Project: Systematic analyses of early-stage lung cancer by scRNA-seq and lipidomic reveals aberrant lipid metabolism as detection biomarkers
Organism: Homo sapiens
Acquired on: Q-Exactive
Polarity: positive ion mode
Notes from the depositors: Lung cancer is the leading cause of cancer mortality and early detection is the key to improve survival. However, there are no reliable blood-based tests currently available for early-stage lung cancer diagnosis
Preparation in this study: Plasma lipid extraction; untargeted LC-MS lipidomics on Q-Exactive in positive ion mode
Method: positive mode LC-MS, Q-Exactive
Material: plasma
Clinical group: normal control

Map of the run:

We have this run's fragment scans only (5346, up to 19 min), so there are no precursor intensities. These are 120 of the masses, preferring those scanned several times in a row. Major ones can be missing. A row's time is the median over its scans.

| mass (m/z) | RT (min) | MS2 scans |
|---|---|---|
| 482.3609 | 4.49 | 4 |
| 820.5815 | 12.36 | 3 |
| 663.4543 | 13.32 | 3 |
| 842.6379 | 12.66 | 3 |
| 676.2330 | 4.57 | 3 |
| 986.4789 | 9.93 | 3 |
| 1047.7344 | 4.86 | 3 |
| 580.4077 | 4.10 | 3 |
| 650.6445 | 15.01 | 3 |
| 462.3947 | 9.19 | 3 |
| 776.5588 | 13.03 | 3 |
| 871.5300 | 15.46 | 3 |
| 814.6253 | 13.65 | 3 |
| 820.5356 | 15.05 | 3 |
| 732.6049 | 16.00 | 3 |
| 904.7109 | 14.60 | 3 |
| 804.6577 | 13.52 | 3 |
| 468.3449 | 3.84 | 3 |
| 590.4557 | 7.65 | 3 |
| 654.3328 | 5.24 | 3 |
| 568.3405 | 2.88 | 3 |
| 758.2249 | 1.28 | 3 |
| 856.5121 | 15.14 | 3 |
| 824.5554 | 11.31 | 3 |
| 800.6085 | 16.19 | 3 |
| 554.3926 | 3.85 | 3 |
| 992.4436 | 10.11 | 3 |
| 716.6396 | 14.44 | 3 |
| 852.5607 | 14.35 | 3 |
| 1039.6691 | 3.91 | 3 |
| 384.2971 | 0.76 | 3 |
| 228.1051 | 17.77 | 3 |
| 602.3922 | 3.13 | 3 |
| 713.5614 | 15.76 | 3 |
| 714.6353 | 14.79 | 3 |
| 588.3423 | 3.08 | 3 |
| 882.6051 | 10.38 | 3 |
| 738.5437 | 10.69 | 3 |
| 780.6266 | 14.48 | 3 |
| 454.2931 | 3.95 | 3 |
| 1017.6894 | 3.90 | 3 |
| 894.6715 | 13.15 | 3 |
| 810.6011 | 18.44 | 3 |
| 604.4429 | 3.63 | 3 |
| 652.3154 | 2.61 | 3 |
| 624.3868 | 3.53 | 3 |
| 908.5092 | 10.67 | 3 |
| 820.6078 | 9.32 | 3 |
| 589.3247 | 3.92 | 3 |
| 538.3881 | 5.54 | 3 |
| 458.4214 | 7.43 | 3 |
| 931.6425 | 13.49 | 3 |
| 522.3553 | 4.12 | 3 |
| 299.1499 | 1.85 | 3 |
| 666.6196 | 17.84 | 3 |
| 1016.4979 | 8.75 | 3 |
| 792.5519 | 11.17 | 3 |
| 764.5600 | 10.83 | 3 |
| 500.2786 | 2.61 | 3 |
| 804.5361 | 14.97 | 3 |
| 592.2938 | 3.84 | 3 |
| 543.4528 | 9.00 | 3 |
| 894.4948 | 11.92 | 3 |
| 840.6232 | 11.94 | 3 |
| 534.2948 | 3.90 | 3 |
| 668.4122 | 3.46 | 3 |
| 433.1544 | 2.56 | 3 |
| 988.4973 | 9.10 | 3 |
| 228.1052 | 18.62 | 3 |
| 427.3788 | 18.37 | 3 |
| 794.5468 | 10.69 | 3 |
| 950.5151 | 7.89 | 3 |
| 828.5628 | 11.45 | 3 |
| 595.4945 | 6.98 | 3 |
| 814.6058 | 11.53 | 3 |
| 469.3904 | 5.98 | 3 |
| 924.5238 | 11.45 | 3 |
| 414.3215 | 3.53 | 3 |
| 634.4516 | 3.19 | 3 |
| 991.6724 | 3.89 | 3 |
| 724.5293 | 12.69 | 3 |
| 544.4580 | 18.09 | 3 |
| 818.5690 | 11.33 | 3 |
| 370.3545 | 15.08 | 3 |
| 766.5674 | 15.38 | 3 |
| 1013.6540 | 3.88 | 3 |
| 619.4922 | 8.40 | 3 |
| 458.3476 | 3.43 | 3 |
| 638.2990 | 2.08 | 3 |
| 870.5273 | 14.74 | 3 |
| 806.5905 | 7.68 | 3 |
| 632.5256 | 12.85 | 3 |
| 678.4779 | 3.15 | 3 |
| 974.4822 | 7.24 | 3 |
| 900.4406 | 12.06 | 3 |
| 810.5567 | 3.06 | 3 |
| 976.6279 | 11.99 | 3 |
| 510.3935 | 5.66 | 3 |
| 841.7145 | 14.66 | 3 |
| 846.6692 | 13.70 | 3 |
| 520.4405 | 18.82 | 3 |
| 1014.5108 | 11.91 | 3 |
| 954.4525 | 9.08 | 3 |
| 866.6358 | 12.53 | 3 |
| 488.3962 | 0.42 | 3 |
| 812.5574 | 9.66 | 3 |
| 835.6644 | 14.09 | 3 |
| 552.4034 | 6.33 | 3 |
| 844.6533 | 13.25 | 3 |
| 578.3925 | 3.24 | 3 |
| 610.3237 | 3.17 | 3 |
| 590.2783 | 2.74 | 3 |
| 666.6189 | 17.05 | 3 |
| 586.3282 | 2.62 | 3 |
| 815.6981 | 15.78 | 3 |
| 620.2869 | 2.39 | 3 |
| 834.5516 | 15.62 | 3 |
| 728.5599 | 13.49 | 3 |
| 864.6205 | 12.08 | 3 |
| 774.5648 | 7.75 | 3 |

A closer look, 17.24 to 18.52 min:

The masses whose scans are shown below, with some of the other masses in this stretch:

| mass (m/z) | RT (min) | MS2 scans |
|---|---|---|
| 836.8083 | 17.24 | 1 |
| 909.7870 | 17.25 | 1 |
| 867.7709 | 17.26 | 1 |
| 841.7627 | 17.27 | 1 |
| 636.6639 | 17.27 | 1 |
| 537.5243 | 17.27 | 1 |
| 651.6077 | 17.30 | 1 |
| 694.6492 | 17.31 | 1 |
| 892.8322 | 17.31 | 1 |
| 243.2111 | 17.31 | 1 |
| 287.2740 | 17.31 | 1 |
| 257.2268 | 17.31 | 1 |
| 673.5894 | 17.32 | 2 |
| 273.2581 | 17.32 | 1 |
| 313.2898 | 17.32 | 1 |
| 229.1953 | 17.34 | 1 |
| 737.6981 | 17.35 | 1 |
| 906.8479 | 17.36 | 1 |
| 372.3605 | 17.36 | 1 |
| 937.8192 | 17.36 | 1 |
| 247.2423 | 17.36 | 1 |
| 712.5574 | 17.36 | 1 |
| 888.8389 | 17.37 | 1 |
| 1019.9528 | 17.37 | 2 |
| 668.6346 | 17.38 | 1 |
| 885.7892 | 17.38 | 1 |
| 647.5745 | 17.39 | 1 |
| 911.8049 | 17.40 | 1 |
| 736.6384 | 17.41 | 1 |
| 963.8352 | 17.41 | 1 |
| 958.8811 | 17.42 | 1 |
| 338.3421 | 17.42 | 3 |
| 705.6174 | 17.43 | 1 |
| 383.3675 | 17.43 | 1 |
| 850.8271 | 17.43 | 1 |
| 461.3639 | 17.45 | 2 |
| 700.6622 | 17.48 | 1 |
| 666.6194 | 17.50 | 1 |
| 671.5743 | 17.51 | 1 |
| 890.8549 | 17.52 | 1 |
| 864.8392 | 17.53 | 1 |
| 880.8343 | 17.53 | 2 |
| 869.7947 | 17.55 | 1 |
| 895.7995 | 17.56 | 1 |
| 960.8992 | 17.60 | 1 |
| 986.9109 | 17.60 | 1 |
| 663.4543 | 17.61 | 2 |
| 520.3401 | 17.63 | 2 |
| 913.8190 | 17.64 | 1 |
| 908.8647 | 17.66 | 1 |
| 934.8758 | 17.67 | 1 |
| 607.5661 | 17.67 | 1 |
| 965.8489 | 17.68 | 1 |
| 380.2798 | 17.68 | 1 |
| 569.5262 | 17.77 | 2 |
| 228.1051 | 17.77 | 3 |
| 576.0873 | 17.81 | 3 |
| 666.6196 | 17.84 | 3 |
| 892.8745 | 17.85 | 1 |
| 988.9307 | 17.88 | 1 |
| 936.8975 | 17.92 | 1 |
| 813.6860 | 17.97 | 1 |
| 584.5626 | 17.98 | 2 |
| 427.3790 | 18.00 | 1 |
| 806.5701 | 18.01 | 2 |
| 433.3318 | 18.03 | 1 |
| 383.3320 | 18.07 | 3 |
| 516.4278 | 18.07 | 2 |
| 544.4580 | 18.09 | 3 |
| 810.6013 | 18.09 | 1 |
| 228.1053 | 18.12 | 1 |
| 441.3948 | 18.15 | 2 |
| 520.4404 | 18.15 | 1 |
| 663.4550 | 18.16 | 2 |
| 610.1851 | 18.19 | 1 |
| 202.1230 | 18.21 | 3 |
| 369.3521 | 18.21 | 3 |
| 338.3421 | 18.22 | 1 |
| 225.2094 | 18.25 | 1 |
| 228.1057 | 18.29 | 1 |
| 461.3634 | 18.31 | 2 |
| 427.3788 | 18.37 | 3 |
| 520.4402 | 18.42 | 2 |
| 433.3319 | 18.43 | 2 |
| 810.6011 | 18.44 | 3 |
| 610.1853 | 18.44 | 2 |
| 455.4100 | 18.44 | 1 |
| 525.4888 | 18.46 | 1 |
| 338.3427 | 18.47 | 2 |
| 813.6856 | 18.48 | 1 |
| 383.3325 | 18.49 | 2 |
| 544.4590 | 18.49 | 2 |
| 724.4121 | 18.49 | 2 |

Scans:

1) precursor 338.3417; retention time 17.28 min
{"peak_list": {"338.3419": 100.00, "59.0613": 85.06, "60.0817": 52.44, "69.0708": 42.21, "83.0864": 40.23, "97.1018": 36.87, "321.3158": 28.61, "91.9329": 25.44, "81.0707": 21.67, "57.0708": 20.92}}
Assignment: C22H44NO+; most likely C22H43NO as [M+H]+. No structure assigned.
Peak assignments: 338.3419 precursor; 321.3158 C22H41O+ (loss of NH3); 97.1018 C7H13+; 83.0864 C6H11+; 81.0707 C6H9+; 69.0708 C5H9+; 60.0817 C3H10N+; 57.0708 C4H9+

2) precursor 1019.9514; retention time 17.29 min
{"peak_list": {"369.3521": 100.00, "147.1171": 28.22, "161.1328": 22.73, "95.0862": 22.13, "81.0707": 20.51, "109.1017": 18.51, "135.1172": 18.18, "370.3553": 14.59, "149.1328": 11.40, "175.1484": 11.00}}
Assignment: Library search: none. No formula scored well. Small ions: 149.1328 C11H17+, 147.1171 C11H15+, 135.1172 C10H15+, 109.1017 C8H13+, 95.0862 C7H11+, 81.0707 C6H9+.

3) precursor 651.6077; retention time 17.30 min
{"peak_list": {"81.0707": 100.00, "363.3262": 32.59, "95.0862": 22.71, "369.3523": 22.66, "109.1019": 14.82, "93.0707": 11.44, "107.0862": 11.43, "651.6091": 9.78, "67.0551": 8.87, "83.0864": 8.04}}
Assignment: Tentatively the lipid CE 18:1 (C45H78O2, [M+H]+).
Peak assignments: 651.6091 precursor; 369.3523 C27H45+; 363.3262 C24H43O2+; 109.1019 C8H13+; 107.0862 C8H11+; 95.0862 C7H11+; 93.0707 C7H9+; 83.0864 C6H11+; 81.0707 C6H9+; 67.0551 C5H7+

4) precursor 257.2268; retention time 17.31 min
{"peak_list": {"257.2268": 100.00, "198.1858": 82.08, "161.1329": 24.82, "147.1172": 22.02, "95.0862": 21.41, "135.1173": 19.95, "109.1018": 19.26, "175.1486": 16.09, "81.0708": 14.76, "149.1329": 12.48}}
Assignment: Ion formula C19H29+; adduct and structure open.
Candidates, with the chance of each: CC12C=CCC1C1CC=C3CCCCC3(C)C1CC2 as [M+H]+ (0.21); Androstenol, CC12C=CCC1C1CCC3CC(O)CCC3(C)C1CC2 as [M+H-H2O]+ (0.07); Androstane-3,17-diol, CC12CCC3C(CCC4CC(O)CCC43C)C1CCC2O as [M+H-2H2O]+ (0.06); CC12CCCC=C1CCC1C2CCC2(C)C(O)CCC12 as [M+H-H2O]+ (0.04); something else (0.62)
Peak assignments: 257.2268 precursor; 175.1486 C13H19+ (loss of C6H10); 161.1329 C12H17+ (loss of C7H12); 149.1329 C11H17+; 147.1172 C11H15+; 135.1173 C10H15+; 109.1018 C8H13+; 95.0862 C7H11+; 81.0708 C6H9+

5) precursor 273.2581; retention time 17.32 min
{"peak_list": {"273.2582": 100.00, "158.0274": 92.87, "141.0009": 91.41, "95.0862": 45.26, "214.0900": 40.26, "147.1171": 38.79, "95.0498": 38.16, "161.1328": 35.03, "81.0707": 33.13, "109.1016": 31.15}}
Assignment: Ion formula probably C20H33+.
Peak assignments: 273.2582 precursor; 161.1328 C12H17+; 147.1171 C11H15+; 109.1016 C8H13+; 95.0862 C7H11+; 81.0707 C6H9+

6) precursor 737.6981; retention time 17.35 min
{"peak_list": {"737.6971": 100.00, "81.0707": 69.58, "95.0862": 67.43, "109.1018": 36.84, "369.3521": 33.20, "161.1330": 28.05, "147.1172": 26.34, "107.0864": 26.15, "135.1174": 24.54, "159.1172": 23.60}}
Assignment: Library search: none. No formula scored well. Small ions: 161.1330 C12H17+, 159.1172 C12H15+, 147.1172 C11H15+, 135.1174 C10H15+, 109.1018 C8H13+, 107.0864 C8H11+, 95.0862 C7H11+, 81.0707 C6H9+.

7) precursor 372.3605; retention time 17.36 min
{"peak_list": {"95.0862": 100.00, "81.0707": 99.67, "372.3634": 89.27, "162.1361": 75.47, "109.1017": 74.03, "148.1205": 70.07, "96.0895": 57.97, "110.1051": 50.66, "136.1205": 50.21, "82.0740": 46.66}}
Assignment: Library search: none. No formula scored well. Small ions: 109.1017 C8H13+, 95.0862 C7H11+, 81.0707 C6H9+.

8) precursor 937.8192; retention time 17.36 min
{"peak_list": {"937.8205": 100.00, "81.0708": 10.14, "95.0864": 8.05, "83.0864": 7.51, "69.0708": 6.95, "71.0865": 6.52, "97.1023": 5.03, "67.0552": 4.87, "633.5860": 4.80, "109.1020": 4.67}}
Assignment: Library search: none. No formula scored well. Small ions: 109.1020 C8H13+, 97.1023 C7H13+, 95.0864 C7H11+, 83.0864 C6H11+, 81.0708 C6H9+, 71.0865 C5H11+, 69.0708 C5H9+, 67.0552 C5H7+.

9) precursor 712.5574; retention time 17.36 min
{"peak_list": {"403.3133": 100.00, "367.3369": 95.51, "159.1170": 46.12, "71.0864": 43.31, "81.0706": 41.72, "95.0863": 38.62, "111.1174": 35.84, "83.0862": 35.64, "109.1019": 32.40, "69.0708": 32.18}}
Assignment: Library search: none. No formula scored well. Small ions: 111.1174 C8H15+, 109.1019 C8H13+, 95.0863 C7H11+, 83.0862 C6H11+, 81.0706 C6H9+, 71.0864 C5H11+, 69.0708 C5H9+.

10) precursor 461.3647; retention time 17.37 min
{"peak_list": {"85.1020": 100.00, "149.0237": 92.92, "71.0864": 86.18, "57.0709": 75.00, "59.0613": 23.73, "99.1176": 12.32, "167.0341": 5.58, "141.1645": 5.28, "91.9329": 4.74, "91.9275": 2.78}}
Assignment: [M+H]+ of C29H48O4; a weak lead is CC(C)CCCCCCCCOC(=O)c1ccccc1C(=O)OCCCCCCCC(C)C or something close to it.
Candidates for C29H48O4 [M+H]+, with the chance of each: CC(C)CCCCCCCCOC(=O)c1ccccc1C(=O)OCCCCCCCC(C)C (0.08); 1-O-decyl 2-O-undecyl benzene-1,2-dicarboxylate, CCCCCCCCCCCOC(=O)c1ccccc1C(=O)OCCCCCCCCCC (0.08); CC(C)CCCCCCCCCCOC(=O)c1ccccc1C(=O)OCCCCCC(C)C (0.05); 1-O-decyl 2-O-(9-methyldecyl) benzene-1,2-dicarboxylate, CCCCCCCCCCOC(=O)c1ccccc1C(=O)OCCCCCCCCC(C)C (0.04); 2-O-(8-methylnonyl) 1-O-undecyl benzene-1,2-dicarboxylate, CCCCCCCCCCCOC(=O)c1ccccc1C(=O)OCCCCCCCC(C)C (0.03); something else (0.72)
Peak assignments: 167.0341 C8H7O4+; 149.0237 C8H5O3+; 141.1645 C10H21+; 99.1176 C7H15+; 85.1020 C6H13+; 71.0864 C5H11+; 57.0709 C4H9+

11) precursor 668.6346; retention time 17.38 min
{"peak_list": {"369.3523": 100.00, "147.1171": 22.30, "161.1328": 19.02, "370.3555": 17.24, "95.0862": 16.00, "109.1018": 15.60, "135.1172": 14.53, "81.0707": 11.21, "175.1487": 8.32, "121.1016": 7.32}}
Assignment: Comes out with scan 3, and the two masses fit one molecule, C45H78O2, as [M+H]+ there and [M+NH4]+ here. CE 18:1, C45H78O2, [M+NH4]+; cholesteryl ester by its class-specific fragments.
Peak assignments: 369.3523 C27H45+; 175.1487 C13H19+; 161.1328 C12H17+; 147.1171 C11H15+; 135.1172 C10H15+; 121.1016 C9H13+; 109.1018 C8H13+; 95.0862 C7H11+; 81.0707 C6H9+

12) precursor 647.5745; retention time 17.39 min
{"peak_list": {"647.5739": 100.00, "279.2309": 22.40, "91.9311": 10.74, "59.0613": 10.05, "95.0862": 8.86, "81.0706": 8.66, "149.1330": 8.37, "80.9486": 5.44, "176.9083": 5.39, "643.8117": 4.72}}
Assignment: [M+Na]+ of C43H76O2; probably Cholesteryl palmitate, CCCCCCCCCCCCCCCC(=O)OC1CCC2(C)C(=CCC3C2CCC2(C)C(C(C)CCCC(C)C)CCC32)C1 or a near isomer. A better scan would help confirm this.
Candidates for C43H76O2 [M+Na]+, with the chance of each: Cholesteryl palmitate, CCCCCCCCCCCCCCCC(=O)OC1CCC2(C)C(=CCC3C2CCC2(C)C(C(C)CCCC(C)C)CCC32)C1 (0.41); CCCCCCCCCCCCCCCC(=O)OC=C(C)CCCC(C)C1CCC2C3CCC4CCCCC4(C)C3CCC12C (0.08); CCCCCCCCCCCCCCCC(=O)OCC12CCCCC1=CCC1C2CCC2(C)C(C(C)CCCC(C)C)CCC12 (0.04); something else (0.47)
Peak assignments: 647.5739 precursor; 279.2309 C16H32NaO2+; 149.1330 C11H17+; 95.0862 C7H11+; 81.0706 C6H9+

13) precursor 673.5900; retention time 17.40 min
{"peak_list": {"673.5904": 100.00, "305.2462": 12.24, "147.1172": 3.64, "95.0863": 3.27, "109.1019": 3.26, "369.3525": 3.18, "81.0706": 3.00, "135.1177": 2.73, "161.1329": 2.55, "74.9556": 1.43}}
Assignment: Comes out with scan 11, and together they fit one molecule, C45H78O2, as [M+NH4]+ there and [M+Na]+ here. That would make the ion C45H78NaO2+.
Peak assignments: 673.5904 precursor; 305.2462 C18H34NaO2+; 161.1329 C12H17+; 147.1172 C11H15+; 135.1177 C10H15+; 109.1019 C8H13+; 95.0863 C7H11+; 81.0706 C6H9+

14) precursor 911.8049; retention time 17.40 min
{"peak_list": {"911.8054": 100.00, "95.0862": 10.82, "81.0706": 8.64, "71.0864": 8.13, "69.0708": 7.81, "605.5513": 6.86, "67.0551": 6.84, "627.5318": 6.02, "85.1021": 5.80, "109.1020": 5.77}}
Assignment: C57H108NaO6+; most likely C57H108O6 as [M+Na]+. No structure assigned.
Peak assignments: 911.8054 precursor; 627.5318 C39H72NaO4+; 109.1020 C8H13+; 95.0862 C7H11+; 85.1021 C6H13+; 81.0706 C6H9+; 71.0864 C5H11+; 69.0708 C5H9+; 67.0551 C5H7+

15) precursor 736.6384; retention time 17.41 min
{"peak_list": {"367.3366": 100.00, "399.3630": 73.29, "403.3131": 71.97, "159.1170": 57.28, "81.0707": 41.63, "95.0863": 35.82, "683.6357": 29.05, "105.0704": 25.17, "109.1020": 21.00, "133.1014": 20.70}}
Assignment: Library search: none. No formula scored well. Small ions: 133.1014 C10H13+, 109.1020 C8H13+, 105.0704 C8H9+, 95.0863 C7H11+, 81.0707 C6H9+.

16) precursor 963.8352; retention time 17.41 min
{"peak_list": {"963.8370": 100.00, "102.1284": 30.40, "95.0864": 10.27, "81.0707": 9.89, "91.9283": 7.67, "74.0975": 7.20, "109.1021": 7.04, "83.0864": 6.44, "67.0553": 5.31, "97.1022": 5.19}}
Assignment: Ion formula probably C61H112NaO6+.

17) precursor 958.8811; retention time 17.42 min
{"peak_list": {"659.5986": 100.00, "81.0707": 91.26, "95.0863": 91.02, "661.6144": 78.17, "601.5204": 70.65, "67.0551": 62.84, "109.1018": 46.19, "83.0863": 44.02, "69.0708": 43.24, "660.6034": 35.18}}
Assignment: triacylglycerol; TG 58:3; C61H112O6; [M+NH4]+.
Peak assignments: 661.6144 C43H81O4+; 659.5986 C43H79O4+; 601.5204 C39H69O4+; 109.1018 C8H13+; 95.0863 C7H11+; 83.0863 C6H11+; 81.0707 C6H9+; 69.0708 C5H9+; 67.0551 C5H7+

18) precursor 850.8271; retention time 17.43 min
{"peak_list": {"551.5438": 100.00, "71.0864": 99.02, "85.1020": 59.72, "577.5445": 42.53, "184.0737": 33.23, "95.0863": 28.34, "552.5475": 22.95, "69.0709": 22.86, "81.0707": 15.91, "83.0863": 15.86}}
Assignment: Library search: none. No formula scored well. Small ions: 95.0863 C7H11+, 85.1020 C6H13+, 83.0863 C6H11+, 81.0707 C6H9+, 71.0864 C5H11+, 69.0709 C5H9+.

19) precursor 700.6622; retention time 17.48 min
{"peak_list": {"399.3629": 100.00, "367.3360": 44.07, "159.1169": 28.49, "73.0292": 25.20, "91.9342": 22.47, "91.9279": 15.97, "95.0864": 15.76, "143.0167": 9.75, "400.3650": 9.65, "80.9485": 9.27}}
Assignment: C46H86NO3+; most likely C46H82O3 as [M+NH4]+. No structure assigned.
Peak assignments: 399.3629 C28H47O+; 367.3360 C27H43+; 159.1169 C12H15+; 95.0864 C7H11+; 73.0292 C3H5O2+

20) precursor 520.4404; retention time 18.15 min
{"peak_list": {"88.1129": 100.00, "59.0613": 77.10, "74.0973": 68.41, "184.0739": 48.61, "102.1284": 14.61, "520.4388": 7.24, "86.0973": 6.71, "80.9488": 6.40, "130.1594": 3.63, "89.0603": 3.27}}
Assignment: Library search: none. No formula scored well. Small ions: 102.1284 C6H16N+, 88.1129 C5H14N+, 86.0973 C5H12N+, 74.0973 C4H12N+, 59.0613 C2H7N2+.

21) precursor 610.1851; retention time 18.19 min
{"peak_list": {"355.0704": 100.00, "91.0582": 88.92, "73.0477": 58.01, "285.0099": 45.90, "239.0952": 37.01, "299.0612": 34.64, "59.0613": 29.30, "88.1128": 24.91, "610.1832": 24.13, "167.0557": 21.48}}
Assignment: Likely siloxane background ion.

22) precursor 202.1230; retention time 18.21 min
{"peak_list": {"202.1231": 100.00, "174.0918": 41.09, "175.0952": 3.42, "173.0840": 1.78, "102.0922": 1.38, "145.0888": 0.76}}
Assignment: Tentatively 6-ethoxy-2,4-dimethylquinoline, CCOc1ccc2nc(C)cc(C)c2c1 (C13H15NO, [M+H]+).
Candidates for C13H15NO [M+H]+, with the chance of each: 6-ethoxy-2,4-dimethylquinoline, CCOc1ccc2nc(C)cc(C)c2c1 (0.66); something else (0.34)
Peak assignments: 202.1231 precursor; 174.0918 C11H12NO+ (loss of C2H4)

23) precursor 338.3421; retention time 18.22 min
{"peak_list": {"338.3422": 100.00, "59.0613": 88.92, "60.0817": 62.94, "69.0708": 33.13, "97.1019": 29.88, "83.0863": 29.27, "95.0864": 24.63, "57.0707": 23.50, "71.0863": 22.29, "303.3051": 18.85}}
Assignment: C22H44NO+; most likely C22H43NO as [M+H]+. No structure assigned.
Peak assignments: 338.3422 precursor; 303.3051 C22H39+ (loss of H2O + NH3); 97.1019 C7H13+; 95.0864 C7H11+; 83.0863 C6H11+; 71.0863 C5H11+; 69.0708 C5H9+; 60.0817 C3H10N+; 57.0707 C4H9+

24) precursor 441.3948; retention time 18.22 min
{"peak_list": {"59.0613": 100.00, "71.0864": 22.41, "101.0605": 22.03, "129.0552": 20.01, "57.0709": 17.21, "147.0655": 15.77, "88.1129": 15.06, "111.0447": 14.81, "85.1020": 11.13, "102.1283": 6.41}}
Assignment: C27H53O4+; most likely C27H52O4 as [M+H]+. No structure assigned.
Candidates for C27H52O4 [M+H]+, with the chance of each: CCCCCCCCCCCCCOC(=O)CCCCC(=O)OCCCCCCCC (in silico) (0.14); something else (0.86)
Peak assignments: 147.0655 C6H11O4+; 129.0552 C6H9O3+; 111.0447 C6H7O2+; 101.0605 C5H9O2+; 85.1020 C6H13+; 71.0864 C5H11+; 57.0709 C4H9+

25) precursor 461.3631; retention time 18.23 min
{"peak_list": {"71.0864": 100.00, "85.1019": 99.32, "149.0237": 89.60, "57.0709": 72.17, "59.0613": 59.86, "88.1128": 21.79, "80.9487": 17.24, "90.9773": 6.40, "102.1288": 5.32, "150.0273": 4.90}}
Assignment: [M+H]+ of C29H48O4; a weak lead is CC(C)CCCCCCCCOC(=O)c1ccccc1C(=O)OCCCCCCCC(C)C or something close to it.
Candidates for C29H48O4 [M+H]+, with the chance of each: CC(C)CCCCCCCCOC(=O)c1ccccc1C(=O)OCCCCCCCC(C)C (0.08); 1-O-decyl 2-O-undecyl benzene-1,2-dicarboxylate, CCCCCCCCCCCOC(=O)c1ccccc1C(=O)OCCCCCCCCCC (0.08); CC(C)CCCCCCCCCCOC(=O)c1ccccc1C(=O)OCCCCCC(C)C (0.05); 1-O-decyl 2-O-(9-methyldecyl) benzene-1,2-dicarboxylate, CCCCCCCCCCOC(=O)c1ccccc1C(=O)OCCCCCCCCC(C)C (0.04); 2-O-(8-methylnonyl) 1-O-undecyl benzene-1,2-dicarboxylate, CCCCCCCCCCCOC(=O)c1ccccc1C(=O)OCCCCCCCC(C)C (0.03); something else (0.72)
Peak assignments: 149.0237 C8H5O3+; 85.1019 C6H13+; 71.0864 C5H11+; 57.0709 C4H9+

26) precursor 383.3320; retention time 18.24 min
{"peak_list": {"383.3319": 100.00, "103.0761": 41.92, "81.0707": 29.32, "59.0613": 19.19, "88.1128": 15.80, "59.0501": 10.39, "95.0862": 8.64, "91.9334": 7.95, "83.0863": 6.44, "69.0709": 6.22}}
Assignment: Ion formula probably C27H43O+. The call may need more than this one scan.

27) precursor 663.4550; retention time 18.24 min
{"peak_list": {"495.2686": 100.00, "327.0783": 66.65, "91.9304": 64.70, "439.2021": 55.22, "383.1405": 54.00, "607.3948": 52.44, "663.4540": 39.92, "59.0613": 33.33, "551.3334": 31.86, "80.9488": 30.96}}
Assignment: [M+H]+ of C42H63O4P, probably Tris(2,4-di-tert-butylphenyl)phosphate, CC(C)(C)c1ccc(OP(=O)(Oc2ccc(C(C)(C)C)cc2C(C)(C)C)Oc2ccc(C(C)(C)C)cc2C(C)(C)C)c(C(C)(C)C)c1. Class: Organic phosphoric acids and derivatives. A better scan would help confirm this.
Candidates for C42H63O4P [M+H]+, with the chance of each: Tris(2,4-di-tert-butylphenyl)phosphate, CC(C)(C)c1ccc(OP(=O)(Oc2ccc(C(C)(C)C)cc2C(C)(C)C)Oc2ccc(C(C)(C)C)cc2C(C)(C)C)c(C(C)(C)C)c1 (0.78); something else (0.22)
Peak assignments: 663.4540 precursor; 607.3948 C38H56O4P+ (loss of C4H8); 551.3334 C34H48O4P+; 495.2686 C30H40O4P+; 383.1405 C22H24O4P+; 327.0783 C18H16O4P+

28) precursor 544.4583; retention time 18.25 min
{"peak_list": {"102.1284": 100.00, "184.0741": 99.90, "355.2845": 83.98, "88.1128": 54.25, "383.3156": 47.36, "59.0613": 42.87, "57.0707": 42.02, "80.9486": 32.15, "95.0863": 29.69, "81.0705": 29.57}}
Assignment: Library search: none. No formula scored well. Small ions: 102.1284 C6H16N+, 95.0863 C7H11+, 88.1128 C5H14N+, 81.0705 C6H9+, 59.0613 C2H7N2+, 57.0707 C4H9+.

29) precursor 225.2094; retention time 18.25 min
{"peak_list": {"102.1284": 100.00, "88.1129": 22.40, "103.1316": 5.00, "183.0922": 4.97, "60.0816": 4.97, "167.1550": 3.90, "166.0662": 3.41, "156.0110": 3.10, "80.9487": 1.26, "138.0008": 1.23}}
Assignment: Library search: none. No formula scored well. Small ions: 102.1284 C6H16N+, 88.1129 C5H14N+.

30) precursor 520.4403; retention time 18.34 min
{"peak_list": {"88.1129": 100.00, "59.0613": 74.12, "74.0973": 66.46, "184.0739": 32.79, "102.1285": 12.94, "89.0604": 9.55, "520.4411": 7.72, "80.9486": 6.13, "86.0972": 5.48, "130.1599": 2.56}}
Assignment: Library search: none. No formula scored well. Small ions: 102.1285 C6H16N+, 89.0604 C4H9O2+, 88.1129 C5H14N+, 86.0972 C5H12N+, 74.0973 C4H12N+, 59.0613 C2H7N2+.

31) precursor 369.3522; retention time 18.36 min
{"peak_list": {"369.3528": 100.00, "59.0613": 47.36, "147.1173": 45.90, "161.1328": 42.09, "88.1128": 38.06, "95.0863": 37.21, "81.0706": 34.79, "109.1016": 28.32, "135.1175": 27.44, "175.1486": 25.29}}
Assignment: Ion formula probably C27H45+.
Peak assignments: 369.3528 precursor; 175.1486 C13H19+; 161.1328 C12H17+; 147.1173 C11H15+; 135.1175 C10H15+; 109.1016 C8H13+; 95.0863 C7H11+; 81.0706 C6H9+

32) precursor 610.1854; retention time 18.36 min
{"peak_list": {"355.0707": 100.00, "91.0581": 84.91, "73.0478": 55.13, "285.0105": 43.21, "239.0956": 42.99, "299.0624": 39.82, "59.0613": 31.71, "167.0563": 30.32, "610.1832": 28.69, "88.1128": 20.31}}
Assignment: Likely siloxane background ion.

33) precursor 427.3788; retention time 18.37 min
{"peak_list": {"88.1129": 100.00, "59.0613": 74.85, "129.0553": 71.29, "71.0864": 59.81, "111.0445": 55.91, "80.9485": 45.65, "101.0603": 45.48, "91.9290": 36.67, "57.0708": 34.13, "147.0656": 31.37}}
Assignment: Ion formula C26H51O4+; adduct and structure open. A better scan would help confirm this. Some main peaks are unassigned, so the spectrum may be mixed.

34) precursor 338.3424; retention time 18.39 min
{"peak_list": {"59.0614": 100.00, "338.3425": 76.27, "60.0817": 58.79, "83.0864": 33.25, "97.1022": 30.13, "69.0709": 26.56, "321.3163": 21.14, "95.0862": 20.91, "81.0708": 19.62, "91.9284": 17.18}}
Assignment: C22H44NO+; most likely C22H43NO as [M+H]+. No structure assigned.
Peak assignments: 338.3425 precursor; 321.3163 C22H41O+ (loss of NH3); 97.1022 C7H13+; 95.0862 C7H11+; 83.0864 C6H11+; 81.0708 C6H9+; 69.0709 C5H9+; 60.0817 C3H10N+

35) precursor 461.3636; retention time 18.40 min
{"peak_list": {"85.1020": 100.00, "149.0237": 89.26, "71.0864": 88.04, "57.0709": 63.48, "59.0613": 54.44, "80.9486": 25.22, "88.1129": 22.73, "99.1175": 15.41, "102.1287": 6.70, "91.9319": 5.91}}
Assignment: [M+H]+ of C29H48O4; a weak lead is CC(C)CCCCCCCCOC(=O)c1ccccc1C(=O)OCCCCCCCC(C)C or something close to it.
Candidates for C29H48O4 [M+H]+, with the chance of each: CC(C)CCCCCCCCOC(=O)c1ccccc1C(=O)OCCCCCCCC(C)C (0.08); 1-O-decyl 2-O-undecyl benzene-1,2-dicarboxylate, CCCCCCCCCCCOC(=O)c1ccccc1C(=O)OCCCCCCCCCC (0.08); CC(C)CCCCCCCCCCOC(=O)c1ccccc1C(=O)OCCCCCC(C)C (0.05); 1-O-decyl 2-O-(9-methyldecyl) benzene-1,2-dicarboxylate, CCCCCCCCCCOC(=O)c1ccccc1C(=O)OCCCCCCCCC(C)C (0.04); 2-O-(8-methylnonyl) 1-O-undecyl benzene-1,2-dicarboxylate, CCCCCCCCCCCOC(=O)c1ccccc1C(=O)OCCCCCCCC(C)C (0.03); something else (0.72)
Peak assignments: 149.0237 C8H5O3+; 99.1175 C7H15+; 85.1020 C6H13+; 71.0864 C5H11+; 57.0709 C4H9+

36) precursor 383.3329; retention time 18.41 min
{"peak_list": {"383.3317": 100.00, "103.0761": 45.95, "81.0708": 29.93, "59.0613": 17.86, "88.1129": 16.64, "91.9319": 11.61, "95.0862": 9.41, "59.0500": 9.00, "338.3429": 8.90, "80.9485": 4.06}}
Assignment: Ion formula probably C27H43O+. The call may need more than this one scan.

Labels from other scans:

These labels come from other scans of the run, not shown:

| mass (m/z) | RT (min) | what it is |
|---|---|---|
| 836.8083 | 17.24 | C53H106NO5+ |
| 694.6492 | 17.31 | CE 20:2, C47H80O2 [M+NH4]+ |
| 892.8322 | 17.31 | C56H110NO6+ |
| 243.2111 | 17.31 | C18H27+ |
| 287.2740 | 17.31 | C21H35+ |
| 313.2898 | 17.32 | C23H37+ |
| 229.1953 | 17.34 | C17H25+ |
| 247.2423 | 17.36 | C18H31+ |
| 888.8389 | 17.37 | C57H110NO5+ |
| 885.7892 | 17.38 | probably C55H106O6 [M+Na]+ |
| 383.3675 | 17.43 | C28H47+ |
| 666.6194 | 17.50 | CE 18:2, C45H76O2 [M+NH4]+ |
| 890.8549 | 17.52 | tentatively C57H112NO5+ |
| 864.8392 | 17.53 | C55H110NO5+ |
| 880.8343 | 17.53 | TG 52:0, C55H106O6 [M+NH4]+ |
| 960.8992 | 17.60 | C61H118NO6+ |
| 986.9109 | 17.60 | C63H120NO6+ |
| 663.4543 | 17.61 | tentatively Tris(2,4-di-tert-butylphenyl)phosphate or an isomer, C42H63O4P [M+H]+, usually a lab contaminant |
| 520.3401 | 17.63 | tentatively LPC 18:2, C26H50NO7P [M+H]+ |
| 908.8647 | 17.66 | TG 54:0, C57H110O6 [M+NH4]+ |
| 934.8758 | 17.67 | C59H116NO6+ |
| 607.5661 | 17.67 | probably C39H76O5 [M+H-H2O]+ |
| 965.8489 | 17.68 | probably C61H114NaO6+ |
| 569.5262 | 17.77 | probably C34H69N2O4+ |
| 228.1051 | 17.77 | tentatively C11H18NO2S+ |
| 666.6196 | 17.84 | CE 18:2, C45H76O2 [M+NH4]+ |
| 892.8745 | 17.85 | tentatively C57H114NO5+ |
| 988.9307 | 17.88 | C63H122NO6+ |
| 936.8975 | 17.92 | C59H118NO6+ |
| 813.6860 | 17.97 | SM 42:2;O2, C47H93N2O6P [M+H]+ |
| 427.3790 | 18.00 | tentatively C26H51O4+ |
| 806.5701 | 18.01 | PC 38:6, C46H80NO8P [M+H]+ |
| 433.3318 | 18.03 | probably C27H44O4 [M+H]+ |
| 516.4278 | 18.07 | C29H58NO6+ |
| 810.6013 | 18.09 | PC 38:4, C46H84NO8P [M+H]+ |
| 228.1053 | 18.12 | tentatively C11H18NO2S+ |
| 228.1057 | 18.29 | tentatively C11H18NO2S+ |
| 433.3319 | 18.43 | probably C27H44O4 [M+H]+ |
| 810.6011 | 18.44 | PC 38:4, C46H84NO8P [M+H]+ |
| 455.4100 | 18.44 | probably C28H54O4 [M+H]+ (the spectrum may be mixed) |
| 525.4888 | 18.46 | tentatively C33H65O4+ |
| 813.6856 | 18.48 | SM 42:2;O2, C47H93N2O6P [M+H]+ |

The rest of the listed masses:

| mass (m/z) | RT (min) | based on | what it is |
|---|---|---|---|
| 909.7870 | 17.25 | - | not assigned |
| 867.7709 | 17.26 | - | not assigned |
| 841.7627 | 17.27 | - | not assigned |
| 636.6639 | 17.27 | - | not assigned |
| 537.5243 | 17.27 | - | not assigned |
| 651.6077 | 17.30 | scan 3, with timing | probably [M+H]+ of the molecule that gives 668.6346 (CE 18:1) |
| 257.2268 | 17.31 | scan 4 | C19H29+ |
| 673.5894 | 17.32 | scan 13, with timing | probably [M+Na]+ of the molecule that gives 668.6346 (CE 18:1) |
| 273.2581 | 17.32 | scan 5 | tentatively C20H33+ |
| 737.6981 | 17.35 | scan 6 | not assigned |
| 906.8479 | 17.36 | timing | probably [M+NH4]+ of the molecule that gives 911.8049 (C57H108O6) |
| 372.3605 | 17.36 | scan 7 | not assigned |
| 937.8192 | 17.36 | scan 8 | not assigned |
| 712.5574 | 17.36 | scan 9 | not assigned |
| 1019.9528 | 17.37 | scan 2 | not assigned |
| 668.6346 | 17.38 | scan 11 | CE 18:1, C45H78O2 [M+NH4]+ |
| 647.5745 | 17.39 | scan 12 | likely Cholesteryl palmitate or an isomer, C43H76O2 [M+Na]+ |
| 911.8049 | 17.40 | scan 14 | probably C57H108O6 [M+Na]+ |
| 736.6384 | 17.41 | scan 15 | not assigned |
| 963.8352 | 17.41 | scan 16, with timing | probably [M+Na]+ of the molecule that gives 958.8811 (TG 58:3) |
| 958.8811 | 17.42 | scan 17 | TG 58:3, C61H112O6 [M+NH4]+ |
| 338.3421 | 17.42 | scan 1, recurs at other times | probably C22H43NO [M+H]+ (perhaps background, or a peak's tail) |
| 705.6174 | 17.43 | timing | probably [M+Na]+ of the molecule that gives 700.6622 (C46H82O3) |
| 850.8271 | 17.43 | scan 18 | not assigned |
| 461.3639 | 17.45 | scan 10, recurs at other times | tentatively CC(C)CCCCCCCCOC(=O)c1ccccc1C(=O)OCCCCCCCC(C)C or an isomer, C29H48O4 [M+H]+, usually a lab contaminant (perhaps background, or a peak's tail) |
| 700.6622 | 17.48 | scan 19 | probably C46H82O3 [M+NH4]+ |
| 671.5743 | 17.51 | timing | probably [M+Na]+ of the molecule that gives 666.6194 (CE 18:2) |
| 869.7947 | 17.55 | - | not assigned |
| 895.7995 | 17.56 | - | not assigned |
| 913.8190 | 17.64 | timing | probably [M+Na]+ of the molecule that gives 908.8647 (TG 54:0) |
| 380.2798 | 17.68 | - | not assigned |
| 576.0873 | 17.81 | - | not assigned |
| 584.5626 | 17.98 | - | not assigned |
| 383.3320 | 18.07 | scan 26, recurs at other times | tentatively C27H43O+ (perhaps background, or a peak's tail) |
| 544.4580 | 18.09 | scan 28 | not assigned |
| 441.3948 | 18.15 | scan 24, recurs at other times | probably C27H52O4 [M+H]+ (perhaps background, or a peak's tail) |
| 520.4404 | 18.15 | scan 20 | not assigned |
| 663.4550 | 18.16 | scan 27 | likely Tris(2,4-di-tert-butylphenyl)phosphate, C42H63O4P [M+H]+, usually a lab contaminant |
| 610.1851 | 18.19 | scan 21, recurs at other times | probably a siloxane background ion (perhaps background, or a peak's tail) |
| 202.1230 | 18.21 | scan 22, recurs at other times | tentatively 6-ethoxy-2,4-dimethylquinoline, C13H15NO [M+H]+ (perhaps background, or a peak's tail) |
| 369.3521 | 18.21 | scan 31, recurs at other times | tentatively C27H45+ (perhaps background, or a peak's tail) |
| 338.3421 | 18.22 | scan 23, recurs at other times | probably C22H43NO [M+H]+ (perhaps background, or a peak's tail) |
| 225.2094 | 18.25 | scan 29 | not assigned |
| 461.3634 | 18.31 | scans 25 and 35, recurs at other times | tentatively CC(C)CCCCCCCCOC(=O)c1ccccc1C(=O)OCCCCCCCC(C)C or an isomer, C29H48O4 [M+H]+, usually a lab contaminant (perhaps background, or a peak's tail) |
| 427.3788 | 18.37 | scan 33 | probably C26H51O4+ (the spectrum may be mixed) |
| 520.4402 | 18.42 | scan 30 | not assigned |
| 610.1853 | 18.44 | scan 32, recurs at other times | probably a siloxane background ion (perhaps background, or a peak's tail) |
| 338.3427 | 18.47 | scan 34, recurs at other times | probably C22H43NO [M+H]+ (perhaps background, or a peak's tail) |
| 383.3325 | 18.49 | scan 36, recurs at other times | tentatively C27H43O+ (perhaps background, or a peak's tail) |
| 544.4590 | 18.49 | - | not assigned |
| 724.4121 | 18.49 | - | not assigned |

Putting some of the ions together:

- At 17.38 min, 3 masses probably come from one molecule, CE 18:1 (C45H78O2): 668.6346 [M+NH4]+, 651.6077 [M+H]+ and 673.5894 [M+Na]+.
- At 17.40 min, 2 masses probably come from one molecule, C57H108O6: 911.8049 [M+Na]+ and 906.8479 [M+NH4]+.
- At 17.42 min, 2 masses probably come from one molecule, TG 58:3 (C61H112O6): 958.8811 [M+NH4]+ and 963.8352 [M+Na]+.
- At 17.48 min, 2 masses probably come from one molecule, C46H82O3: 700.6622 [M+NH4]+ and 705.6174 [M+Na]+.
- At 17.50 min, 2 masses probably come from one molecule, CE 18:2 (C45H76O2): 666.6194 [M+NH4]+ and 671.5743 [M+Na]+.
- At 17.66 min, 2 masses probably come from one molecule, TG 54:0 (C57H110O6): 908.8647 [M+NH4]+ and 913.8190 [M+Na]+.